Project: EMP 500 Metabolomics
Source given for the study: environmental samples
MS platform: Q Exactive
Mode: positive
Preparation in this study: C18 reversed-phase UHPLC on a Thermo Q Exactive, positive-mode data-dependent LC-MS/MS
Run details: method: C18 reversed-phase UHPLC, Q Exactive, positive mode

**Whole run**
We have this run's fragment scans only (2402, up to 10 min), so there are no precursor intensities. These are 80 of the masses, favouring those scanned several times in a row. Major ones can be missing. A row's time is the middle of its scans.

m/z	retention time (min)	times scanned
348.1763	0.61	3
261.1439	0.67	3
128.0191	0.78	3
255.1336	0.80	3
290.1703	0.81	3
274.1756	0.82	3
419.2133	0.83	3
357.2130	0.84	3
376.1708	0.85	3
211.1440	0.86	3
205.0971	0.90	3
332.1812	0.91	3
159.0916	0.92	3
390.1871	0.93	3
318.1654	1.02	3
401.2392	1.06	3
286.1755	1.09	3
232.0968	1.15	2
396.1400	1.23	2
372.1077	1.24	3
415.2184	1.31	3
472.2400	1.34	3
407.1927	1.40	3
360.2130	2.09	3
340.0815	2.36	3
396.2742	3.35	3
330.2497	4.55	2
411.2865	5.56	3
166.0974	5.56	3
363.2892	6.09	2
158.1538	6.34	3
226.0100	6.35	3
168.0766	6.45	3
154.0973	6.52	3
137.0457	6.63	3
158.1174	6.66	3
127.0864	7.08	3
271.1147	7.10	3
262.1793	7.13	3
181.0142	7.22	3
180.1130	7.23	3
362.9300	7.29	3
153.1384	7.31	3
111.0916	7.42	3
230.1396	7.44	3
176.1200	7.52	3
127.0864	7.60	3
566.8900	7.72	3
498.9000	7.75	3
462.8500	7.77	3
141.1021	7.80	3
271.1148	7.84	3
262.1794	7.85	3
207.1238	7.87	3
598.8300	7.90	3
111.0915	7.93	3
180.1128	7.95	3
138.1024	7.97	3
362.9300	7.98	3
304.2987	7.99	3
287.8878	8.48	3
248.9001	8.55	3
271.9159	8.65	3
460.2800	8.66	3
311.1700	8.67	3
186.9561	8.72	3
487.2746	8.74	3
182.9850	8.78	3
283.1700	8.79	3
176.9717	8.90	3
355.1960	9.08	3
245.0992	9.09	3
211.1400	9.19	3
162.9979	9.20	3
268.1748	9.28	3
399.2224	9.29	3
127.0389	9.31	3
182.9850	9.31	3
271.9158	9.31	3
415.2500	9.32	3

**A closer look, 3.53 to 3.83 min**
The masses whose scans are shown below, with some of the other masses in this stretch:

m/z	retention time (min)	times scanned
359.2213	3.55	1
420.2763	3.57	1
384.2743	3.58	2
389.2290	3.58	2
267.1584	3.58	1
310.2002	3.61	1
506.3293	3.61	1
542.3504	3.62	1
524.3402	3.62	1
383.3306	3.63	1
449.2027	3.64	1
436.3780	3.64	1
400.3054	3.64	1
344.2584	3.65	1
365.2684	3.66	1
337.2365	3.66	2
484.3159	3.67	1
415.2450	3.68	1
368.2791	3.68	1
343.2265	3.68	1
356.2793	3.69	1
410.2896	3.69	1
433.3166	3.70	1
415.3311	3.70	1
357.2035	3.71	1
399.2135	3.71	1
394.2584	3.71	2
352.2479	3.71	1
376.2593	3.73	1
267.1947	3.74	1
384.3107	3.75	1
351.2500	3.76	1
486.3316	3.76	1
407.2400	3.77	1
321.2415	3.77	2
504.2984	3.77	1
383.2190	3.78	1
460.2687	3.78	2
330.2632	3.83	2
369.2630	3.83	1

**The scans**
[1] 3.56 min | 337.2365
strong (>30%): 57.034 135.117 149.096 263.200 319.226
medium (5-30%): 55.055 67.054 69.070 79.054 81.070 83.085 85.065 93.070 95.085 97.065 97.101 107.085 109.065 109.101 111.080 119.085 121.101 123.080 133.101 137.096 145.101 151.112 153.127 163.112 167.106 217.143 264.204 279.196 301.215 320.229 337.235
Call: Composition C20H33O4+; not identified further. Estimated probability 1.00.
Peak assignments:
- 337.235 = C20H33O4+ (precursor)
- 319.226 = C20H31O3+ (H2O lost)
- 301.215 = C20H29O2+ (2 H2O lost)
- 279.196 = C17H27O3+ (C3H6O lost)
- 263.200 = C17H27O2+ (C3H6O2 lost)
- 217.143 = C11H21O4+
- 167.106 = C10H15O2+
- 163.112 = C11H15O+
- 153.127 = C10H17O+
- 151.112 = C10H15O+
- 149.096 = C10H13O+
- 145.101 = C11H13+
- 137.096 = C9H13O+
- 135.117 = C10H15+
- 133.101 = C10H13+
- 123.080 = C8H11O+
- 121.101 = C9H13+
- 119.085 = C9H11+
- 111.080 = C7H11O+
- 109.101 = C8H13+
- 109.065 = C7H9O+
- 107.085 = C8H11+
- 97.101 = C7H13+
- 97.065 = C6H9O+
- 95.085 = C7H11+
- 93.070 = C7H9+
- 85.065 = C5H9O+
- 83.085 = C6H11+
- 81.070 = C6H9+
- 79.054 = C6H7+
- 69.070 = C5H9+
- 67.054 = C5H7+
- 57.034 = C3H5O+
- 55.055 = C4H7+

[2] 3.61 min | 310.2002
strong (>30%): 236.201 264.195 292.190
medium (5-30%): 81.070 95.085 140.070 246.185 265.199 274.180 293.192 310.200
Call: Composition C17H28NO4+; not identified further. Estimated probability 0.99.
Peak assignments:
- 310.200 = C17H28NO4+ (precursor)
- 292.190 = C17H26NO3+ (H2O lost)
- 274.180 = C17H24NO2+ (2 H2O lost)
- 264.195 = C16H26NO2+ (CH2O2 lost)
- 246.185 = C16H24NO+ (CH2O2 + H2O lost)
- 236.201 = C15H26NO+ (C2H2O3 lost)
- 140.070 = C7H10NO2+
- 95.085 = C7H11+
- 81.070 = C6H9+

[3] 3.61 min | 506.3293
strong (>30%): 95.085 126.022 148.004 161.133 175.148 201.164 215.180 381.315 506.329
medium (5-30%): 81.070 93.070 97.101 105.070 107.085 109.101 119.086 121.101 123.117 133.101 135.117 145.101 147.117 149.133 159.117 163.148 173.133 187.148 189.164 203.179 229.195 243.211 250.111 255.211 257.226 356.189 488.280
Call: Composition C29H48NO4S+; not identified further. Estimated probability 0.98. Likely class: Steroids and steroid derivatives.
Peak assignments:
- 506.329 = C29H48NO4S+ (precursor)
- 381.315 = C27H41O+
- 356.189 = C18H30NO4S+
- 257.226 = C19H29+
- 255.211 = C19H27+
- 250.111 = C10H20NO4S+
- 243.211 = C18H27+
- 229.195 = C17H25+
- 215.180 = C16H23+
- 203.179 = C15H23+
- 201.164 = C15H21+
- 189.164 = C14H21+
- 187.148 = C14H19+
- 175.148 = C13H19+
- 173.133 = C13H17+
- 163.148 = C12H19+
- 161.133 = C12H17+
- 159.117 = C12H15+
- 149.133 = C11H17+
- 147.117 = C11H15+
- 145.101 = C11H13+
- 135.117 = C10H15+
- 133.101 = C10H13+
- 126.022 = C2H8NO3S+
- 123.117 = C9H15+
- 121.101 = C9H13+
- 119.086 = C9H11+
- 109.101 = C8H13+
- 107.085 = C8H11+
- 105.070 = C8H9+
- 97.101 = C7H13+
- 95.085 = C7H11+
- 93.070 = C7H9+
- 81.070 = C6H9+

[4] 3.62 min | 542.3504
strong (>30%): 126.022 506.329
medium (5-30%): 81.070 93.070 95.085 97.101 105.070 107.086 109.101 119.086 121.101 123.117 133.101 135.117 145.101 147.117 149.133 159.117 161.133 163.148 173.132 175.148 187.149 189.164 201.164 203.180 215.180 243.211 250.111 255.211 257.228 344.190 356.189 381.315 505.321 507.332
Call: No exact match. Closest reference: Tauro-Obeticholic acid, CCC1C(O)C2C3CCC(C(C)CCC(=O)NCCS(=O)(=O)O)C3(C)CCC2C2(C)CCC(O)CC12 ([M+H]+ 528.3353), shifted by +14.0157 (+CH2). (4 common, 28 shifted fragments) That gives C29H51NO6S ([M+H]+). Reads as one more CH2 (methylated form or homolog). The link is tentative.
Peak assignments:
- 506.329 = C29H48NO4S+ (2 H2O lost)
- 381.315 = C27H41O+
- 257.228 = C16H33S+
- 243.211 = C18H27+
- 215.180 = C16H23+
- 203.180 = C15H23+
- 201.164 = C15H21+
- 189.164 = C14H21+
- 187.149 = C14H19+
- 175.148 = C13H19+
- 173.132 = C13H17+
- 163.148 = C12H19+
- 161.133 = C12H17+
- 159.117 = C12H15+
- 149.133 = C11H17+
- 147.117 = C11H15+
- 145.101 = C11H13+
- 135.117 = C10H15+
- 133.101 = C10H13+
- 126.022 = C2H8NO3S+
- 123.117 = C9H15+
- 121.101 = C9H13+
- 119.086 = C9H11+
- 109.101 = C8H13+
- 107.086 = C8H11+
- 105.070 = C8H9+
- 97.101 = C7H13+
- 95.085 = C7H11+
- 93.070 = C7H9+
- 81.070 = C6H9+

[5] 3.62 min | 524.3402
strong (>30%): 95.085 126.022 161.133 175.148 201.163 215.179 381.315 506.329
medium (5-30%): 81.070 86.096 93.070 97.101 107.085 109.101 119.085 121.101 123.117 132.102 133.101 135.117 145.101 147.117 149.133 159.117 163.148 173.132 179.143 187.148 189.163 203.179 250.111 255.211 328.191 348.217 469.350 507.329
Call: Appears at about the same time as scan 4, and together they fit one molecule, C29H51NO6S, as [M+H]+ there and [M+H-H2O]+ here. So this ion is probably C29H50NO5S+.
Peak assignments:
- 381.315 = C27H41O+
- 255.211 = C19H27+
- 250.111 = C10H20NO4S+
- 215.179 = C16H23+
- 203.179 = C15H23+
- 201.163 = C15H21+
- 189.163 = C14H21+
- 187.148 = C14H19+
- 175.148 = C13H19+
- 173.132 = C13H17+
- 163.148 = C12H19+
- 161.133 = C12H17+
- 159.117 = C12H15+
- 149.133 = C11H17+
- 147.117 = C11H15+
- 145.101 = C11H13+
- 135.117 = C10H15+
- 133.101 = C10H13+
- 126.022 = C2H8NO3S+
- 123.117 = C9H15+
- 121.101 = C9H13+
- 119.085 = C9H11+
- 109.101 = C8H13+
- 107.085 = C8H11+
- 97.101 = C7H13+
- 95.085 = C7H11+
- 93.070 = C7H9+
- 81.070 = C6H9+

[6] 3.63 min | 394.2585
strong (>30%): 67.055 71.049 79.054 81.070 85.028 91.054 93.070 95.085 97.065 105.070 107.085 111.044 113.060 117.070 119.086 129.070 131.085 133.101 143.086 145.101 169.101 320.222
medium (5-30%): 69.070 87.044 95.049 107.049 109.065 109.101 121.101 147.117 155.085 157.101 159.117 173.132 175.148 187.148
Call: Composition C22H36NO5+; not identified further. Estimated probability 1.00.
Peak assignments:
- 320.222 = C19H30NO3+ (C3H6O2 lost)
- 187.148 = C14H19+
- 175.148 = C13H19+
- 173.132 = C13H17+
- 169.101 = C13H13+
- 159.117 = C12H15+
- 157.101 = C12H13+
- 155.085 = C12H11+
- 147.117 = C11H15+
- 145.101 = C11H13+
- 143.086 = C11H11+
- 133.101 = C10H13+
- 131.085 = C10H11+
- 129.070 = C10H9+
- 121.101 = C9H13+
- 119.086 = C9H11+
- 117.070 = C9H9+
- 113.060 = C6H9O2+
- 111.044 = C6H7O2+
- 109.101 = C8H13+
- 109.065 = C7H9O+
- 107.085 = C8H11+
- 107.049 = C7H7O+
- 105.070 = C8H9+
- 97.065 = C6H9O+
- 95.085 = C7H11+
- 95.049 = C6H7O+
- 93.070 = C7H9+
- 91.054 = C7H7+
- 87.044 = C4H7O2+
- 85.028 = C4H5O2+
- 81.070 = C6H9+
- 79.054 = C6H7+
- 71.049 = C4H7O+
- 69.070 = C5H9+
- 67.055 = C5H7+

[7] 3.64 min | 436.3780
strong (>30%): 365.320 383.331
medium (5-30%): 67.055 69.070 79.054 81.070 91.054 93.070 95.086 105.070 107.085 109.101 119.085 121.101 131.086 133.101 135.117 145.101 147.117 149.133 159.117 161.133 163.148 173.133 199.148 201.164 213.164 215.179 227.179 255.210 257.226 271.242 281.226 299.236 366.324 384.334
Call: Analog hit: a known compound | CCC1C(O)C2C(CC(O)C3(C)C(C(C)CC(C)C(=O)O)CCC23)C2(C)CCC(O)CC12 | [M+NH4]+ | delta -31.9898 | -O2. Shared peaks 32, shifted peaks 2. Formula C27H46O3, [M+NH4]+. Likely change: two oxygens fewer. The formula is firmer than the structure.
Peak assignments:
- 383.331 = C27H43O+ (2 H2O + NH3 lost)
- 365.320 = C27H41+
- 227.179 = C17H23+
- 213.164 = C16H21+
- 201.164 = C15H21+
- 199.148 = C15H19+
- 173.133 = C13H17+
- 163.148 = C12H19+
- 161.133 = C12H17+
- 159.117 = C12H15+
- 149.133 = C11H17+
- 147.117 = C11H15+
- 145.101 = C11H13+
- 135.117 = C10H15+
- 133.101 = C10H13+
- 131.086 = C10H11+
- 121.101 = C9H13+
- 119.085 = C9H11+
- 109.101 = C8H13+
- 107.085 = C8H11+
- 105.070 = C8H9+
- 95.086 = C7H11+
- 93.070 = C7H9+
- 91.054 = C7H7+
- 81.070 = C6H9+
- 79.054 = C6H7+
- 69.070 = C5H9+
- 67.055 = C5H7+

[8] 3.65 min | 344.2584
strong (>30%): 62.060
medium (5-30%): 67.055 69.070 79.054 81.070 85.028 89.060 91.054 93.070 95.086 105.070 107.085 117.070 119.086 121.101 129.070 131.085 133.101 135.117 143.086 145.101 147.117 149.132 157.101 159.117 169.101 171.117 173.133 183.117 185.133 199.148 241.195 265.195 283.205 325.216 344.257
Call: [M+H]+ of NAE 20:6, C22H33NO2 (rule-based lipid annotation). The chain is known only by its carbons and double bonds.
Peak assignments:
- 344.257 = C22H34NO2+ (precursor)
- 283.205 = C20H27O+ (C2H7NO lost)
- 265.195 = C20H25+
- 241.195 = C18H25+
- 199.148 = C15H19+
- 185.133 = C14H17+
- 183.117 = C14H15+
- 173.133 = C13H17+
- 171.117 = C13H15+
- 169.101 = C13H13+
- 159.117 = C12H15+
- 157.101 = C12H13+
- 149.132 = C11H17+
- 147.117 = C11H15+
- 145.101 = C11H13+
- 143.086 = C11H11+
- 135.117 = C10H15+
- 133.101 = C10H13+
- 131.085 = C10H11+
- 129.070 = C10H9+
- 121.101 = C9H13+
- 119.086 = C9H11+
- 117.070 = C9H9+
- 107.085 = C8H11+
- 105.070 = C8H9+
- 95.086 = C7H11+
- 93.070 = C7H9+
- 91.054 = C7H7+
- 85.028 = C4H5O2+
- 81.070 = C6H9+
- 79.054 = C6H7+
- 69.070 = C5H9+
- 67.055 = C5H7+
- 62.060 = C2H8NO+

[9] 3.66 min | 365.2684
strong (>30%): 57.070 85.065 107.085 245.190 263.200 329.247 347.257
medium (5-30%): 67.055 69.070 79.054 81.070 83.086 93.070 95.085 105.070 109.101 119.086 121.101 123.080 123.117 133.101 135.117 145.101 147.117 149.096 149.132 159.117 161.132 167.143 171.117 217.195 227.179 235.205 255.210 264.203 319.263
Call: Composition C22H37O4+; not identified further. Estimated probability 0.92.
Peak assignments:
- 347.257 = C22H35O3+ (H2O lost)
- 329.247 = C22H33O2+ (2 H2O lost)
- 319.263 = C21H35O2+ (CH2O2 lost)
- 263.200 = C17H27O2+
- 255.210 = C19H27+
- 245.190 = C17H25O+
- 235.205 = C16H27O+
- 217.195 = C16H25+
- 171.117 = C13H15+
- 167.143 = C11H19O+
- 161.132 = C12H17+
- 159.117 = C12H15+
- 149.132 = C11H17+
- 149.096 = C10H13O+
- 147.117 = C11H15+
- 145.101 = C11H13+
- 135.117 = C10H15+
- 133.101 = C10H13+
- 123.117 = C9H15+
- 123.080 = C8H11O+
- 121.101 = C9H13+
- 119.086 = C9H11+
- 109.101 = C8H13+
- 107.085 = C8H11+
- 105.070 = C8H9+
- 95.085 = C7H11+
- 93.070 = C7H9+
- 85.065 = C5H9O+
- 83.086 = C6H11+
- 81.070 = C6H9+
- 79.054 = C6H7+
- 69.070 = C5H9+
- 67.055 = C5H7+
- 57.070 = C4H9+

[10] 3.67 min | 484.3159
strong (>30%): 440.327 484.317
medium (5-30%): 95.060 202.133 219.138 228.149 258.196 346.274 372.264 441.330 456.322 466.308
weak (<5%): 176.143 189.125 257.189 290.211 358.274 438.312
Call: Composition C28H42N3O4+; not identified further. Estimated probability 1.00.
Peak assignments:
- 484.317 = C28H42N3O4+ (precursor)
- 466.308 = C28H40N3O3+ (H2O lost)
- 456.322 = C27H42N3O3+ (CO lost)
- 440.327 = C27H42N3O2+ (CO2 lost)
- 438.312 = C27H40N3O2+ (CH2O2 lost)
- 372.264 = C22H34N3O2+
- 358.274 = C23H36NO2+
- 346.274 = C22H36NO2+
- 290.211 = C18H28NO2+
- 258.196 = C16H24N3+
- 228.149 = C14H18N3+
- 219.138 = C14H19O2+
- 202.133 = C12H16N3+
- 176.143 = C12H18N+
- 95.060 = C5H7N2+

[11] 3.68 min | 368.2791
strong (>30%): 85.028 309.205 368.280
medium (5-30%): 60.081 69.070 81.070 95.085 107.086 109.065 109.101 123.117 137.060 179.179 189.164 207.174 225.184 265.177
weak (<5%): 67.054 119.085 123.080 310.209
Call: Fragments are those of a acylcarnitine. Mass fits CAR 14:2, C21H37NO4, as [M+H]+.
Peak assignments:
- 368.280 = C21H38NO4+ (precursor)
- 309.205 = C18H29O4+ (C3H9N lost)
- 225.184 = C14H25O2+
- 207.174 = C14H23O+
- 189.164 = C14H21+
- 179.179 = C13H23+
- 137.060 = C8H9O2+
- 123.117 = C9H15+
- 123.080 = C8H11O+
- 119.085 = C9H11+
- 109.101 = C8H13+
- 109.065 = C7H9O+
- 107.086 = C8H11+
- 95.085 = C7H11+
- 85.028 = C4H5O2+
- 81.070 = C6H9+
- 69.070 = C5H9+
- 67.054 = C5H7+
- 60.081 = C3H10N+

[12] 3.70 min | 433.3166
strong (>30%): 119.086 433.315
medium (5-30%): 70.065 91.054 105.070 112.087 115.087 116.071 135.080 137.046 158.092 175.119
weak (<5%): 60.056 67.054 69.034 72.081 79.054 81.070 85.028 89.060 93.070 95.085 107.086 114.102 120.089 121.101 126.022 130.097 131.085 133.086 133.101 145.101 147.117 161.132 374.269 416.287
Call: Ion C24H41N4O3+, likely [M+H]+ of C24H40N4O3; structure open. Estimated probability 0.90. Likely class: Carboxylic acids and derivatives.
Peak assignments:
- 433.315 = C24H41N4O3+ (precursor)
- 374.269 = C23H36NO3+ (CH5N3 lost)
- 175.119 = C6H15N4O2+
- 161.132 = C12H17+
- 158.092 = C6H12N3O2+
- 147.117 = C11H15+
- 145.101 = C11H13+
- 137.046 = C5H5N4O+
- 135.080 = C9H11O+
- 133.101 = C10H13+
- 131.085 = C10H11+
- 130.097 = C5H12N3O+
- 121.101 = C9H13+
- 119.086 = C9H11+
- 116.071 = C5H10NO2+
- 115.087 = C5H11N2O+
- 114.102 = C5H12N3+
- 112.087 = C5H10N3+
- 107.086 = C8H11+
- 105.070 = C8H9+
- 95.085 = C7H11+
- 93.070 = C7H9+
- 91.054 = C7H7+
- 85.028 = C4H5O2+
- 81.070 = C6H9+
- 79.054 = C6H7+
- 72.081 = C4H10N+
- 70.065 = C4H8N+
- 69.034 = C4H5O+
- 67.054 = C5H7+

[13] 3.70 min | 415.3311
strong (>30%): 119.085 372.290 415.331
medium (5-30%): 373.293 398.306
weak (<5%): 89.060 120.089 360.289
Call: Tentative composition C26H43N2O2+. Estimated probability 0.87.
Peak assignments:
- 415.331 = C26H43N2O2+ (precursor)
- 398.306 = C26H40NO2+ (NH3 lost)
- 372.290 = C24H38NO2+ (C2H5N lost)
- 360.289 = C23H38NO2+ (C3H5N lost)
- 119.085 = C9H11+
Possible structures for C26H42N2O2 [M+H]+ (probability):
- CC12CCC3C(CCC4CC(O)CCC43C)C1CCC2C=CC=CC=NOCCN, p=9%
- CC(CCC(=O)O)C1CCC2C3CC=C4N5CCCNC5CCC4(C)C3CCC12C (in silico), p=3%
- none of these, p=88%

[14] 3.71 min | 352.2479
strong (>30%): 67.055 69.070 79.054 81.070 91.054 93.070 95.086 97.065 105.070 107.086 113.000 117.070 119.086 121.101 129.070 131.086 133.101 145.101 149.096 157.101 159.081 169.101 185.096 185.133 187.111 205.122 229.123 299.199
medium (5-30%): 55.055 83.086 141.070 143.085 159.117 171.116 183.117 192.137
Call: Composition C20H34NO4+; not identified further. Estimated probability 1.00.
Peak assignments:
- 299.199 = C20H27O2+ (2 H2O + NH3 lost)
- 205.122 = C13H17O2+
- 192.137 = C12H18NO+
- 187.111 = C13H15O+
- 185.133 = C14H17+
- 185.096 = C13H13O+
- 183.117 = C14H15+
- 171.116 = C13H15+
- 169.101 = C13H13+
- 159.117 = C12H15+
- 159.081 = C11H11O+
- 157.101 = C12H13+
- 149.096 = C10H13O+
- 145.101 = C11H13+
- 143.085 = C11H11+
- 141.070 = C11H9+
- 133.101 = C10H13+
- 131.086 = C10H11+
- 129.070 = C10H9+
- 121.101 = C9H13+
- 119.086 = C9H11+
- 117.070 = C9H9+
- 107.086 = C8H11+
- 105.070 = C8H9+
- 97.065 = C6H9O+
- 95.086 = C7H11+
- 93.070 = C7H9+
- 91.054 = C7H7+
- 83.086 = C6H11+
- 81.070 = C6H9+
- 79.054 = C6H7+
- 69.070 = C5H9+
- 67.055 = C5H7+
- 55.055 = C4H7+

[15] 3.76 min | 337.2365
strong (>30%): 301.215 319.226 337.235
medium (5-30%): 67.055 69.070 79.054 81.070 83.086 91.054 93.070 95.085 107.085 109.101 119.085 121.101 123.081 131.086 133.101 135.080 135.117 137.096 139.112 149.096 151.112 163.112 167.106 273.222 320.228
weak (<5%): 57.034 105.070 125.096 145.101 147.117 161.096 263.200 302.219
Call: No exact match. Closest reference: FA 18:2;O3 ([M+H-2H2O]+ 293.2111), shifted by +44.0262 (+C2H4O). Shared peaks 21, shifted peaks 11. Ion formula C20H33O4+. Treat the relationship as a lead only.
Peak assignments:
- 337.235 = C20H33O4+ (precursor)
- 319.226 = C20H31O3+ (H2O lost)
- 301.215 = C20H29O2+ (2 H2O lost)
- 273.222 = C19H29O+ (CH2O2 + H2O lost)
- 167.106 = C10H15O2+
- 163.112 = C11H15O+
- 161.096 = C11H13O+
- 151.112 = C10H15O+
- 149.096 = C10H13O+
- 147.117 = C11H15+
- 145.101 = C11H13+
- 139.112 = C9H15O+
- 137.096 = C9H13O+
- 135.117 = C10H15+
- 135.080 = C9H11O+
- 133.101 = C10H13+
- 131.086 = C10H11+
- 125.096 = C8H13O+
- 123.081 = C8H11O+
- 121.101 = C9H13+
- 119.085 = C9H11+
- 109.101 = C8H13+
- 107.085 = C8H11+
- 105.070 = C8H9+
- 95.085 = C7H11+
- 93.070 = C7H9+
- 91.054 = C7H7+
- 83.086 = C6H11+
- 81.070 = C6H9+
- 79.054 = C6H7+
- 69.070 = C5H9+
- 67.055 = C5H7+

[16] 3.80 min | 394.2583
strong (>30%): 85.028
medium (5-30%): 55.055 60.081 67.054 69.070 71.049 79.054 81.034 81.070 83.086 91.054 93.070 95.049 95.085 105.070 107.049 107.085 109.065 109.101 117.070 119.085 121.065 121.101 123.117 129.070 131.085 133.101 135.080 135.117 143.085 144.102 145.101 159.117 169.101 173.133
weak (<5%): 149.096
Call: Level 3: CAR 15:4;O | C22H35NO5 | [M+H]+.
Peak assignments:
- 173.133 = C13H17+
- 169.101 = C13H13+
- 159.117 = C12H15+
- 149.096 = C10H13O+
- 145.101 = C11H13+
- 144.102 = C7H14NO2+
- 143.085 = C11H11+
- 135.117 = C10H15+
- 135.080 = C9H11O+
- 133.101 = C10H13+
- 131.085 = C10H11+
- 129.070 = C10H9+
- 123.117 = C9H15+
- 121.101 = C9H13+
- 121.065 = C8H9O+
- 119.085 = C9H11+
- 117.070 = C9H9+
- 109.101 = C8H13+
- 109.065 = C7H9O+
- 107.085 = C8H11+
- 107.049 = C7H7O+
- 105.070 = C8H9+
- 95.085 = C7H11+
- 95.049 = C6H7O+
- 93.070 = C7H9+
- 91.054 = C7H7+
- 85.028 = C4H5O2+
- 83.086 = C6H11+
- 81.070 = C6H9+
- 81.034 = C5H5O+
- 79.054 = C6H7+
- 71.049 = C4H7O+
- 69.070 = C5H9+
- 67.054 = C5H7+
- 60.081 = C3H10N+
- 55.055 = C4H7+

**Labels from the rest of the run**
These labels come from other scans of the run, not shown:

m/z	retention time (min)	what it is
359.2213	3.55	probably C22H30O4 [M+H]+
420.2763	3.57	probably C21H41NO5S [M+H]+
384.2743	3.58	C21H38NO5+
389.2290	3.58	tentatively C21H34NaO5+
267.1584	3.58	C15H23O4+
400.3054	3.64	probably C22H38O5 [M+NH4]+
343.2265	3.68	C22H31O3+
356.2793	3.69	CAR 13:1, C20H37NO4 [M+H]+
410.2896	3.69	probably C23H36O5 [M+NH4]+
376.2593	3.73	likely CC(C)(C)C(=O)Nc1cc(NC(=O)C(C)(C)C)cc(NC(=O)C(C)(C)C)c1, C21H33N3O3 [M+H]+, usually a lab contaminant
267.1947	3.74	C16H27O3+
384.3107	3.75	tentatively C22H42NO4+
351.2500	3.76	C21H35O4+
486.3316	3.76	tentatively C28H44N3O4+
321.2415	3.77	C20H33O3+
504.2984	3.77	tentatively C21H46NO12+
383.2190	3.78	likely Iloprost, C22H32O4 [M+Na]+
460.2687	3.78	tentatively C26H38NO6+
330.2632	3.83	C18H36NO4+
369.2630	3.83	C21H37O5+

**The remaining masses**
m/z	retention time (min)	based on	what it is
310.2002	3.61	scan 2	C17H28NO4+
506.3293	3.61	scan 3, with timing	probably [M+H-2H2O]+ of the molecule that gives 542.3504 (C29H51NO6S)
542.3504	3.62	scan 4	probably C29H51NO6S [M+H]+
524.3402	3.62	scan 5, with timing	probably [M+H-H2O]+ of the molecule that gives 542.3504 (C29H51NO6S)
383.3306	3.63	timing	probably [M+H-2H2O]+ of the molecule that gives 436.3780 (C27H46O3)
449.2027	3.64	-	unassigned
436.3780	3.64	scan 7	probably C27H46O3 [M+NH4]+
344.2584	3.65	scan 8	NAE 20:6, C22H33NO2 [M+H]+
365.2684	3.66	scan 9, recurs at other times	C22H37O4+ (perhaps background, or a peak's tail)
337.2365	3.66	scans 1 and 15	C20H33O4+
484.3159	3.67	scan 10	C28H42N3O4+
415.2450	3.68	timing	probably [M+Na]+ of the molecule that gives 410.2896 (C23H36O5)
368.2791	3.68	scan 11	CAR 14:2, C21H37NO4 [M+H]+
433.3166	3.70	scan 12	probably C24H40N4O3 [M+H]+
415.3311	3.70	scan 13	tentatively C26H43N2O2+
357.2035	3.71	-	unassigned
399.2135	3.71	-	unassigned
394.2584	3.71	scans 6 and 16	CAR 15:4;O, C22H35NO5 [M+H]+
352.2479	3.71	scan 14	C20H34NO4+
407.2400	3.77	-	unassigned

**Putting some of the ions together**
- At 3.62 min, 3 masses probably come from one molecule, C29H51NO6S: 542.3504 [M+H]+, 524.3402 [M+H-H2O]+ and 506.3293 [M+H-2H2O]+.
- At 3.64 min, 2 masses probably come from one molecule, C27H46O3: 436.3780 [M+NH4]+ and 383.3306 [M+H-2H2O]+.
- At 3.69 min, 2 masses probably come from one molecule, C23H36O5: 410.2896 [M+NH4]+ and 415.2450 [M+Na]+.